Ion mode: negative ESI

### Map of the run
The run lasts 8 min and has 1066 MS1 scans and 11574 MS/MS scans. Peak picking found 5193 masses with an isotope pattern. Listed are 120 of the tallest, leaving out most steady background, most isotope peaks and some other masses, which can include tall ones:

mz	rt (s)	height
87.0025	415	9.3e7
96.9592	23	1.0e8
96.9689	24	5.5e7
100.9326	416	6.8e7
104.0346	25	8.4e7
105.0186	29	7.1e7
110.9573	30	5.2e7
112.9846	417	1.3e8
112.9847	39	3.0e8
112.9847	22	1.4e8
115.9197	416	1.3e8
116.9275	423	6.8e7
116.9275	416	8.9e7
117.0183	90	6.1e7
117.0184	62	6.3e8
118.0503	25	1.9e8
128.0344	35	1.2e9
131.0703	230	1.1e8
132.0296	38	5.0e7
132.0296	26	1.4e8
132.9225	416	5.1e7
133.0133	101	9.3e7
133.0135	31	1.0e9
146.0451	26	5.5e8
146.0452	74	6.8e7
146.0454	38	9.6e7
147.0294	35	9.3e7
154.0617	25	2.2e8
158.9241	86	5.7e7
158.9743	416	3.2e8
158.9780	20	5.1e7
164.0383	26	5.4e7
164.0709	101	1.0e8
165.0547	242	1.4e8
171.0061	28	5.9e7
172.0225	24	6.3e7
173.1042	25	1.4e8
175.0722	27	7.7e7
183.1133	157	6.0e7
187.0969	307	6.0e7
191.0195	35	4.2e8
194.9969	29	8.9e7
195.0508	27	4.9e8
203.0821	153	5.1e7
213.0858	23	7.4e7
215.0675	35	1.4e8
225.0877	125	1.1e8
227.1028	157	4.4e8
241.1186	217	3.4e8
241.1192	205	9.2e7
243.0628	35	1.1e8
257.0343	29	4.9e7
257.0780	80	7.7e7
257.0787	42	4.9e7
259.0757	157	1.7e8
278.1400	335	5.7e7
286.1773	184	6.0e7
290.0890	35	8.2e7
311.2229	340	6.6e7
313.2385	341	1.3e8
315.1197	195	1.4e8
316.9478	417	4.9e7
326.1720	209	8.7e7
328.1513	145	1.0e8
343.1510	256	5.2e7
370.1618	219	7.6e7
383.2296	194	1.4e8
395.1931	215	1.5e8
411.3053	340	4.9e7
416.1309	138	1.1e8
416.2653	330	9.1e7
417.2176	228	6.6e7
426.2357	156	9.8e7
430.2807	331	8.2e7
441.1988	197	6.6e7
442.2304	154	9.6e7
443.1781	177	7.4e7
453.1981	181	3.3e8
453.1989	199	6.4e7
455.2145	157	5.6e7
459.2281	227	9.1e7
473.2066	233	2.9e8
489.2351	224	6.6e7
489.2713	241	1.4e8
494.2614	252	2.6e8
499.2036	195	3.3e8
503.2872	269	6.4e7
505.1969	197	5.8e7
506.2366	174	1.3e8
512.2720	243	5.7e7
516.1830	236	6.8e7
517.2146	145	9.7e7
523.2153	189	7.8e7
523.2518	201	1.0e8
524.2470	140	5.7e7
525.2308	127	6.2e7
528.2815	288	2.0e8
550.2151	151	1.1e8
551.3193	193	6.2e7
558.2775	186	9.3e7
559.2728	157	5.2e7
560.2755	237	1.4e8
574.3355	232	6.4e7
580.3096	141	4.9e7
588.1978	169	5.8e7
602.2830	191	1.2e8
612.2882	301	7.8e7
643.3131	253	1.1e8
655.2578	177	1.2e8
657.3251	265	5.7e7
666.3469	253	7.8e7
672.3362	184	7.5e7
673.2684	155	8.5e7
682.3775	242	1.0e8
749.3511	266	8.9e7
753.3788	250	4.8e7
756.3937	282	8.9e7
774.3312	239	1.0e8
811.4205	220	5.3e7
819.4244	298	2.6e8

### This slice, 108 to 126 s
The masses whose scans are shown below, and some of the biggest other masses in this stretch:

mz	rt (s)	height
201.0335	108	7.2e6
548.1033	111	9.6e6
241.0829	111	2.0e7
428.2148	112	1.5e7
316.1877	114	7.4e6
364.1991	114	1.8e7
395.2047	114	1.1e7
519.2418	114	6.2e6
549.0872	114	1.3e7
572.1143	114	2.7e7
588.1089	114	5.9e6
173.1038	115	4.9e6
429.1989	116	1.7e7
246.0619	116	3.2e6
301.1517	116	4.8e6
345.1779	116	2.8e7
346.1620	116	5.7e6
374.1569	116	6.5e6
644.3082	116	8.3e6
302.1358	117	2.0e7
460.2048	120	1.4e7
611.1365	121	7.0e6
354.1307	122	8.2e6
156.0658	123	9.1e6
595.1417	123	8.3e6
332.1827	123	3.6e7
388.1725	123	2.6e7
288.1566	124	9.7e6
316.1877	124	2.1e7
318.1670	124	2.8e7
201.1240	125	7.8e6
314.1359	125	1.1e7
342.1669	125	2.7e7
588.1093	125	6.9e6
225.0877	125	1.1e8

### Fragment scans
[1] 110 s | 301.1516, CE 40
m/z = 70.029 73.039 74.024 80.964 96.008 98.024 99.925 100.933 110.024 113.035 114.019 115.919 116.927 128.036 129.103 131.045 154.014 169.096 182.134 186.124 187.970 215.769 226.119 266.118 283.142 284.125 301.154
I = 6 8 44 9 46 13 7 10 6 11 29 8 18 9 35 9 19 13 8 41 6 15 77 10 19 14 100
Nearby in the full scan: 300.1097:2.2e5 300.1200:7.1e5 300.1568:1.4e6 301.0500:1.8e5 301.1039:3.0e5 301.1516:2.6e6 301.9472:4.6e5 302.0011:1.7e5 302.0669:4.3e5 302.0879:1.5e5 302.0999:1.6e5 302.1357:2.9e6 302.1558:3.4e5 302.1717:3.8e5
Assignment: Mass differences fit NH3 to 284.125, C2H5NO2 to 226.119. Formula candidates: C12H21N4O5- 0.90. Top candidate: [M-H]- of C12H22N4O5. If C12H21N4O5-: assigned product ions: 284.125 C12H18N3O5-, 186.124 C8H16N3O2-, 169.096 C8H13N2O2-, 154.014 C6H4NO4-, 131.045 C4H7N2O3-, 129.103 C6H13N2O-, 128.036 C5H6NO3-, 114.019 C4H4NO3-, 113.035 C4H5N2O2-, 110.024 C5H4NO2-, 98.024 C4H4NO2-, 96.008 C4H2NO2-, 74.024 C2H4NO2-, 73.039 C2H5N2O-, 70.029 C3H4NO-.

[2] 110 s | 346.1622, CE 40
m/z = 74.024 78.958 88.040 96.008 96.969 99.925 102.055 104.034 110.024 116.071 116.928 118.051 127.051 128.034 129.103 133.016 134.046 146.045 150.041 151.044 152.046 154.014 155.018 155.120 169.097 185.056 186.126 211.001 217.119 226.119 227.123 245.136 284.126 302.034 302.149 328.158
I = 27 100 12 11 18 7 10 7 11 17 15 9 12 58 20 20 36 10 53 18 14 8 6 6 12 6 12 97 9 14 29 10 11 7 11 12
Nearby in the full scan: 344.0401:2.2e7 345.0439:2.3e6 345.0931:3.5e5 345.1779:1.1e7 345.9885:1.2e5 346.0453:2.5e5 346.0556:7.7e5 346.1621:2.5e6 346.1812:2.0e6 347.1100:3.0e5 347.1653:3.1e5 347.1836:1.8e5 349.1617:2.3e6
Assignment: Low-mass fragments fit 154.014 C6H4NO4-, 128.034 C5H6NO3-, 116.071 C5H10NO2-, 110.024 C5H4NO2-, 104.034 C3H6NO3-, 102.055 C4H8NO2-, 88.040 C3H6NO2-, 74.024 C2H4NO2-. Commonly read as 74.024 (glycinate), though other structures fit. The spectrum may be mixed.

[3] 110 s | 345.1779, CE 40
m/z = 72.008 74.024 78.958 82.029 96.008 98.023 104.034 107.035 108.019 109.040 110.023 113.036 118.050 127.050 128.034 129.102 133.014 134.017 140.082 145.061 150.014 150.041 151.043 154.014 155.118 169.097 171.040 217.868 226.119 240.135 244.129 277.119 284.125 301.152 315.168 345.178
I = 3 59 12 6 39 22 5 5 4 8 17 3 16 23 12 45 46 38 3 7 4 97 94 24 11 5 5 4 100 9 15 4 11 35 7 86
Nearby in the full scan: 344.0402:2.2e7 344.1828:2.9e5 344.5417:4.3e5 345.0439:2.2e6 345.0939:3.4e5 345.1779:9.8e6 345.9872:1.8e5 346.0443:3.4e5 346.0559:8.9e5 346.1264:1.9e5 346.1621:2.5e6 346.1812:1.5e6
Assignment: Ion formula probably C14H25N4O6-. This spectrum alone may not be enough to confirm it. Confidence 0.54.
Annotated peaks:
74.024 = C2H4NO2-
82.029 = C4H4NO-
96.008 = C4H2NO2-
98.023 = C4H4NO2-
104.034 = C3H6NO3-
107.035 = C4H3N4-
108.019 = C4H2N3O-
109.040 = C5H5N2O-
110.023 = C5H4NO2-
118.050 = C4H8NO3-
127.050 = C5H7N2O2-
128.034 = C5H6NO3-
129.102 = C6H13N2O-
145.061 = C5H9N2O3-
154.014 = C6H4NO4-
155.118 = C8H15N2O-
169.097 = C8H13N2O2-
171.040 = C6H7N2O4-
244.129 = C10H18N3O4-
345.178 = precursor

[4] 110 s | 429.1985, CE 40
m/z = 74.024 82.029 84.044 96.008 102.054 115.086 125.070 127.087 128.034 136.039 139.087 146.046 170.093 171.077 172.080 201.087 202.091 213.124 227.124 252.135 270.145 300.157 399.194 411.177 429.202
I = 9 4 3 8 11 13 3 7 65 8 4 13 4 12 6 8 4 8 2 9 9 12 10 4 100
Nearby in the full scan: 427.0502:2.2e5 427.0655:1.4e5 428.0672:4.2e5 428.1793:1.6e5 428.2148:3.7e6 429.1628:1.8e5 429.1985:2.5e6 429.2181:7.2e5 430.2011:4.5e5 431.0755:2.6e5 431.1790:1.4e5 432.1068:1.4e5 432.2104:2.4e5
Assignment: Low-mass fragments fit 128.034 C5H6NO3-, 115.086 C5H11N2O-, 102.054 C4H8NO2-, 74.024 C2H4NO2-. Formula candidates: C18H29N4O8- 0.15.

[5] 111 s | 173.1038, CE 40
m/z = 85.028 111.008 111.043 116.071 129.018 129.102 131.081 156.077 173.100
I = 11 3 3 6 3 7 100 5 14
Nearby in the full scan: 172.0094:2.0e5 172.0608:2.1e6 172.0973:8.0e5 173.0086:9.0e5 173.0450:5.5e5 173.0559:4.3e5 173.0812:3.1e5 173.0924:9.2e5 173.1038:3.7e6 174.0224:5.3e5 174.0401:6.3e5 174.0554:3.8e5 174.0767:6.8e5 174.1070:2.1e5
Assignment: Ion C6H13N4O2-, likely [M-H]- of C6H14N4O2; structure open. Confidence 0.99. Class: Carboxylic acids and derivatives.
Annotated peaks:
85.028 = C4H5O2-
116.071 = C5H10NO2-
131.081 = C5H11N2O2-
156.077 = C6H10N3O2-
Chance of each structure for C6H14N4O2 [M-H]-:
Arginine, NC(N)=NCCCC(N)C(=O)O: 46%
something else: 54%

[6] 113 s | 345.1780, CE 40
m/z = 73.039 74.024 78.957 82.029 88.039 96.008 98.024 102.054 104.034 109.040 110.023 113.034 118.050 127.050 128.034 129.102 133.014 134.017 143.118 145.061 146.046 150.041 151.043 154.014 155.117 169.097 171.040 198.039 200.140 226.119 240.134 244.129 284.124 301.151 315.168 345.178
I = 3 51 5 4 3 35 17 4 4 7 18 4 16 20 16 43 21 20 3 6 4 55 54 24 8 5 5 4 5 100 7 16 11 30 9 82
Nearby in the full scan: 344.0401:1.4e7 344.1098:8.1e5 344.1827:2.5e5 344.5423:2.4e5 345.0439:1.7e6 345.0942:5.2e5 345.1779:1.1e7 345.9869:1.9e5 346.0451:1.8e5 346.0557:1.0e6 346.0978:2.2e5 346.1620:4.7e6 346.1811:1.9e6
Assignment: Ion formula probably C14H25N4O6-. This spectrum alone may not be enough to confirm it. Confidence 0.68.
Annotated peaks:
74.024 = C2H4NO2-
96.008 = C4H2NO2-
98.024 = C4H4NO2-
109.040 = C5H5N2O-
110.023 = C5H4NO2-
118.050 = C4H8NO3-
127.050 = C5H7N2O2-
128.034 = C5H6NO3-
129.102 = C6H13N2O-
145.061 = C5H9N2O3-
154.014 = C6H4NO4-
155.117 = C8H15N2O-
169.097 = C8H13N2O2-
171.040 = C6H7N2O4-
226.119 = C10H16N3O3-
240.134 = C11H18N3O3-
244.129 = C10H18N3O4-
345.178 = precursor

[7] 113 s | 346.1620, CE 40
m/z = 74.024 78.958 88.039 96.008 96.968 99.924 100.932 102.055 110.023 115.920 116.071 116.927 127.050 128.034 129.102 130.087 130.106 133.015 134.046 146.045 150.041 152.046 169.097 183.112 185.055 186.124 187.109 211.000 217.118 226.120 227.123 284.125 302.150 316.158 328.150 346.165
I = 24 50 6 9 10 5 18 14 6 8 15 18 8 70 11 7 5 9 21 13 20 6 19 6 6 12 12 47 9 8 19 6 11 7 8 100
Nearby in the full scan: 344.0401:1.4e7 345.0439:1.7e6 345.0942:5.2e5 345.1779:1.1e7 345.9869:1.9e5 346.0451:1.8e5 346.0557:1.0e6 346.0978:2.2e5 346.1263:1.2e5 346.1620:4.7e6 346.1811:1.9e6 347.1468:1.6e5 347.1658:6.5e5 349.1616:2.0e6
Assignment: Mass differences fit H2O to 328.150, C5H7NO3 to 217.118. Low-mass fragments fit 130.087 C6H12NO2-, 128.034 C5H6NO3-, 116.071 C5H10NO2-, 102.055 C4H8NO2-, 96.008 C4H2NO2-, 88.039 C3H6NO2-, 74.024 C2H4NO2-. Commonly read as 74.024 (glycinate), though other structures fit.

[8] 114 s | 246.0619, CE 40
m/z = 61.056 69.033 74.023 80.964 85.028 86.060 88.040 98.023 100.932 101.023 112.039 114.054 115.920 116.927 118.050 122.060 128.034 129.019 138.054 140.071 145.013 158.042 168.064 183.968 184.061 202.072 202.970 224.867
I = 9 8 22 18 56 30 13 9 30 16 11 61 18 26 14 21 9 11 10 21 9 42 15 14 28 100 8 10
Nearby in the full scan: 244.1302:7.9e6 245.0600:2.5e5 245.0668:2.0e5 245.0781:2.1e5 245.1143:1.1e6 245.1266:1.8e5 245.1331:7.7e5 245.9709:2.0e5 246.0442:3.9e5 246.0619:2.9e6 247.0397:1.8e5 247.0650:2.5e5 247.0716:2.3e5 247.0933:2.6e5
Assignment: Ion formula probably C9H12NO7-. Confidence 0.57.
Annotated peaks:
69.033 = C4H5O-
74.023 = C2H4NO2-
85.028 = C4H5O2-
86.060 = C4H8NO-
88.040 = C3H6NO2-
98.023 = C4H4NO2-
101.023 = C4H5O3-
112.039 = C5H6NO2-
114.054 = C5H8NO2-
118.050 = C4H8NO3-
122.060 = C7H8NO-
128.034 = C5H6NO3-
129.019 = C5H5O4-
138.054 = C7H8NO2-
140.071 = C7H10NO2-
145.013 = C5H5O5-
168.064 = C8H10NO3-
184.061 = C8H10NO4-
202.072 = C8H12NO5-

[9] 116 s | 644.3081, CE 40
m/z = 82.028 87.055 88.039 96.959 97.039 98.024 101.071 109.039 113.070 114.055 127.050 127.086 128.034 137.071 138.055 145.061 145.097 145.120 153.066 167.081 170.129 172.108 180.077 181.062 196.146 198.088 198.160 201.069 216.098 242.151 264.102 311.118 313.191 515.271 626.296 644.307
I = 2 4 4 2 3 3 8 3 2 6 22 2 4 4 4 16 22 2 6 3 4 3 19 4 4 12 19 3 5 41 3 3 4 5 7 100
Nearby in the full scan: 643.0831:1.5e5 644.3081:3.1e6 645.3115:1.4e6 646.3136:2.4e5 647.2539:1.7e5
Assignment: Mass differences fit H2O to 626.296. Low-mass fragments fit 128.034 C5H6NO3-, 101.071 C4H9N2O-, 98.024 C4H4NO2-, 88.039 C3H6NO2-, 87.055 C3H7N2O-. Formula candidates: C35H42N5O7- 0.13.

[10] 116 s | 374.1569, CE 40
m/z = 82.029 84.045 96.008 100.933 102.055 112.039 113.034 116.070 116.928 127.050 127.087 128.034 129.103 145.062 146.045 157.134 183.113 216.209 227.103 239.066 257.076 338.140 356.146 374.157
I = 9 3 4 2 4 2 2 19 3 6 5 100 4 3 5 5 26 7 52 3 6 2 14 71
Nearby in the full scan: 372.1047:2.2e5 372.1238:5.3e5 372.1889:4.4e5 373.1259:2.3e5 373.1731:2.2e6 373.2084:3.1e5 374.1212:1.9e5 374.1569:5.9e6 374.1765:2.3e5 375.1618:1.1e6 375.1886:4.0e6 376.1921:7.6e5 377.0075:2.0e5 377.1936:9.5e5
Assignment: Ion formula C15H24N3O8-; adduct and structure open. Confidence 1.00. Class: Carboxylic acids and derivatives.
Annotated peaks:
82.029 = C4H4NO-
116.070 = C5H10NO2-
127.050 = C5H7N2O2-
127.087 = C6H11N2O-
128.034 = C5H6NO3-
146.045 = C5H8NO4-
157.134 = C8H17N2O-
183.113 = C9H15N2O2-
227.103 = C10H15N2O4-
257.076 = C10H13N2O6-
356.146 = C15H22N3O7-
374.157 = precursor

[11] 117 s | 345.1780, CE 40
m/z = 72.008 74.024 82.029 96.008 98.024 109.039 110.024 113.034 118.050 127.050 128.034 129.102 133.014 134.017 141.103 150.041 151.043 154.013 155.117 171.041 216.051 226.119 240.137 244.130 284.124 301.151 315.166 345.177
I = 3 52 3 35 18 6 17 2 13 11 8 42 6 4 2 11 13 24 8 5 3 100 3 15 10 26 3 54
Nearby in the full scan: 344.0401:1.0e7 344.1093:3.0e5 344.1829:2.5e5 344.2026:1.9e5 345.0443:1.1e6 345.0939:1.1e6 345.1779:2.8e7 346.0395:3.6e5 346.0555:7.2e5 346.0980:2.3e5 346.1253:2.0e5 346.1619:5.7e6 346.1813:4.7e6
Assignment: Formula candidates: C14H25N4O6- 0.56. Top candidate: [M-H]- of C14H26N4O6. If C14H25N4O6-: peaks explained: 226.119 C10H16N3O3-, 155.117 C8H15N2O-, 154.013 C6H4NO4-, 150.041 C4H8NO5-, 129.102 C6H13N2O-, 128.034 C5H6NO3-, 127.050 C5H7N2O2-, 118.050 C4H8NO3-, 110.024 C5H4NO2-, 109.039 C5H5N2O-, 98.024 C4H4NO2-, 96.008 C4H2NO2-, 74.024 C2H4NO2-.

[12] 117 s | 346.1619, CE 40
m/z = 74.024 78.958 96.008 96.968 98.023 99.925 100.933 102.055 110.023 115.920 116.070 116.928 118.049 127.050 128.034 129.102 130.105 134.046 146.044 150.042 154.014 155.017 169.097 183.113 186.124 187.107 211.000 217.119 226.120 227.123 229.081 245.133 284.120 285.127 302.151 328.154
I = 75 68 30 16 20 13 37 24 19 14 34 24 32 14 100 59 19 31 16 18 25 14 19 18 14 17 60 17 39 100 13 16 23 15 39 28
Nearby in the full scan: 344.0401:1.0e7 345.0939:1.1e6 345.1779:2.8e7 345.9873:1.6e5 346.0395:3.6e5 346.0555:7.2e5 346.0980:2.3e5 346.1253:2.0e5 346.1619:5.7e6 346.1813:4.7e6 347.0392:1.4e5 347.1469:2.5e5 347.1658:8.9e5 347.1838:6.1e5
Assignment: Low-mass fragments fit 154.014 C6H4NO4-, 128.034 C5H6NO3-, 118.049 C4H8NO3-, 116.070 C5H10NO2-, 102.055 C4H8NO2-, 74.024 C2H4NO2-. Commonly read as 74.024 (glycinate), though other structures fit. The spectrum may be mixed.

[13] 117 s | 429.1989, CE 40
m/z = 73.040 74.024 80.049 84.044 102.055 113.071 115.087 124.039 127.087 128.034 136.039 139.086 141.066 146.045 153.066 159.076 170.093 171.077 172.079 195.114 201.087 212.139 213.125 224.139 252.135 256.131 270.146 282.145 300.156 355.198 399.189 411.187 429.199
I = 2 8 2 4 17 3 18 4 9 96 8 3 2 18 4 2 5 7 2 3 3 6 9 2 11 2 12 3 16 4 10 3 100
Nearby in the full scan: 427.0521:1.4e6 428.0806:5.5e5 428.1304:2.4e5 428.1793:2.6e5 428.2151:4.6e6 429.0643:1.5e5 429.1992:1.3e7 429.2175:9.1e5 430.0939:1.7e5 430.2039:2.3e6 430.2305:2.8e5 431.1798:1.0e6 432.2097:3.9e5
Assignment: Mass differences fit C5H7NO3 to 300.156. Low-mass fragments fit 128.034 C5H6NO3-, 115.087 C5H11N2O-, 102.055 C4H8NO2-, 74.024 C2H4NO2-. Formula candidates: C18H29N4O8- 0.26.

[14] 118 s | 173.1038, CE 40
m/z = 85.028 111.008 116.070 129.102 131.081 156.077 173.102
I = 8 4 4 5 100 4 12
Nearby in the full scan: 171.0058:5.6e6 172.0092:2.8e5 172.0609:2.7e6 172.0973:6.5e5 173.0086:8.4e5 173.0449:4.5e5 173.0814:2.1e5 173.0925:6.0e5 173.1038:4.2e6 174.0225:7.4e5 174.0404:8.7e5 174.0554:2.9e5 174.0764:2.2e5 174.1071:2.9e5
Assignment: Neutral formula C6H14N4O2 ([M-H]-); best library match Arginine, SMILES N=C(N)NCCCC(N)C(=O)O. (Organic acids and derivatives > Carboxylic acids and derivatives).
Annotated peaks:
85.028 = C4H5O2-
131.081 = C5H11N2O2-
156.077 = C6H10N3O2-
173.102 = precursor

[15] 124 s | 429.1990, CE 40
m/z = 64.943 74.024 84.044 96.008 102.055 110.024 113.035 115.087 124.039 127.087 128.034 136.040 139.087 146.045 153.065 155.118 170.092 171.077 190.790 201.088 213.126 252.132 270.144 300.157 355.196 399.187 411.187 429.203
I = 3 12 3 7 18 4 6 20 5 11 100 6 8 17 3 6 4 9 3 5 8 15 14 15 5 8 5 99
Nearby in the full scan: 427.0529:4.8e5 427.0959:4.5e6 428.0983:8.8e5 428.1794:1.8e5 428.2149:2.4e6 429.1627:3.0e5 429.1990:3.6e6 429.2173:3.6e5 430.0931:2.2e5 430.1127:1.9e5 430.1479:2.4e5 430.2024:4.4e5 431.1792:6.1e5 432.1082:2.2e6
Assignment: Mass differences fit C5H7NO3 to 300.157. Low-mass fragments fit 128.034 C5H6NO3-, 127.087 C6H11N2O-, 115.087 C5H11N2O-, 102.055 C4H8NO2-, 96.008 C4H2NO2-, 74.024 C2H4NO2-. Formula candidates: C18H29N4O8- 0.40.

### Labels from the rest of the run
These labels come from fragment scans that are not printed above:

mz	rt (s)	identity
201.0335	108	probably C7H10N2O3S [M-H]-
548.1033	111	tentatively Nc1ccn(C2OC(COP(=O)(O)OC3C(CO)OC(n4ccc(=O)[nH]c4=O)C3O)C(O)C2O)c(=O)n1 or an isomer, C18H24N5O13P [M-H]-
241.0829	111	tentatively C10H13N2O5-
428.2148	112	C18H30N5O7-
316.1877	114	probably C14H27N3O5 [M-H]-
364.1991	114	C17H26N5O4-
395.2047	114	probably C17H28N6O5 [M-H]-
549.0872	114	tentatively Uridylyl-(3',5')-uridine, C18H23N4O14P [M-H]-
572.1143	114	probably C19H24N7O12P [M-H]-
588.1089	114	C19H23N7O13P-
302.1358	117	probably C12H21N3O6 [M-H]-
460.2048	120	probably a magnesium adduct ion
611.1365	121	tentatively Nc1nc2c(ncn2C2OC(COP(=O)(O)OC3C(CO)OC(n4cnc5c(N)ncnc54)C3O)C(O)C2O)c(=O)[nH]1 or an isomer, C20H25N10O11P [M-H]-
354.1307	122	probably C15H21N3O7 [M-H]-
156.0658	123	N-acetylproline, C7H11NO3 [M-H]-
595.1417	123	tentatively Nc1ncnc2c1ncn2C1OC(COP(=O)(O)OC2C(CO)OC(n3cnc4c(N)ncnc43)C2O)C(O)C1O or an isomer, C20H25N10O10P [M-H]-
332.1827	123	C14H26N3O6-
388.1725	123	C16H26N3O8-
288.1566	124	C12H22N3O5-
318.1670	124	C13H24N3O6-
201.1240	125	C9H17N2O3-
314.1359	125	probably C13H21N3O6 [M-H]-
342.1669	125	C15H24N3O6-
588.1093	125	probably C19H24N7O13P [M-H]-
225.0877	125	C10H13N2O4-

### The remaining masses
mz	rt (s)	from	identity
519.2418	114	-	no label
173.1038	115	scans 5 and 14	putatively Arginine, C6H14N4O2 [M-H]-
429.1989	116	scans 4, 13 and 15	no label
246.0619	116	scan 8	tentatively C9H12NO7-
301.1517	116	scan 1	no label
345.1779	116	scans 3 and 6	tentatively C14H25N4O6-
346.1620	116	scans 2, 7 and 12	no label
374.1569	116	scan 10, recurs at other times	C15H24N3O8- (perhaps background, or a peak's tail)
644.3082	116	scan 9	no label
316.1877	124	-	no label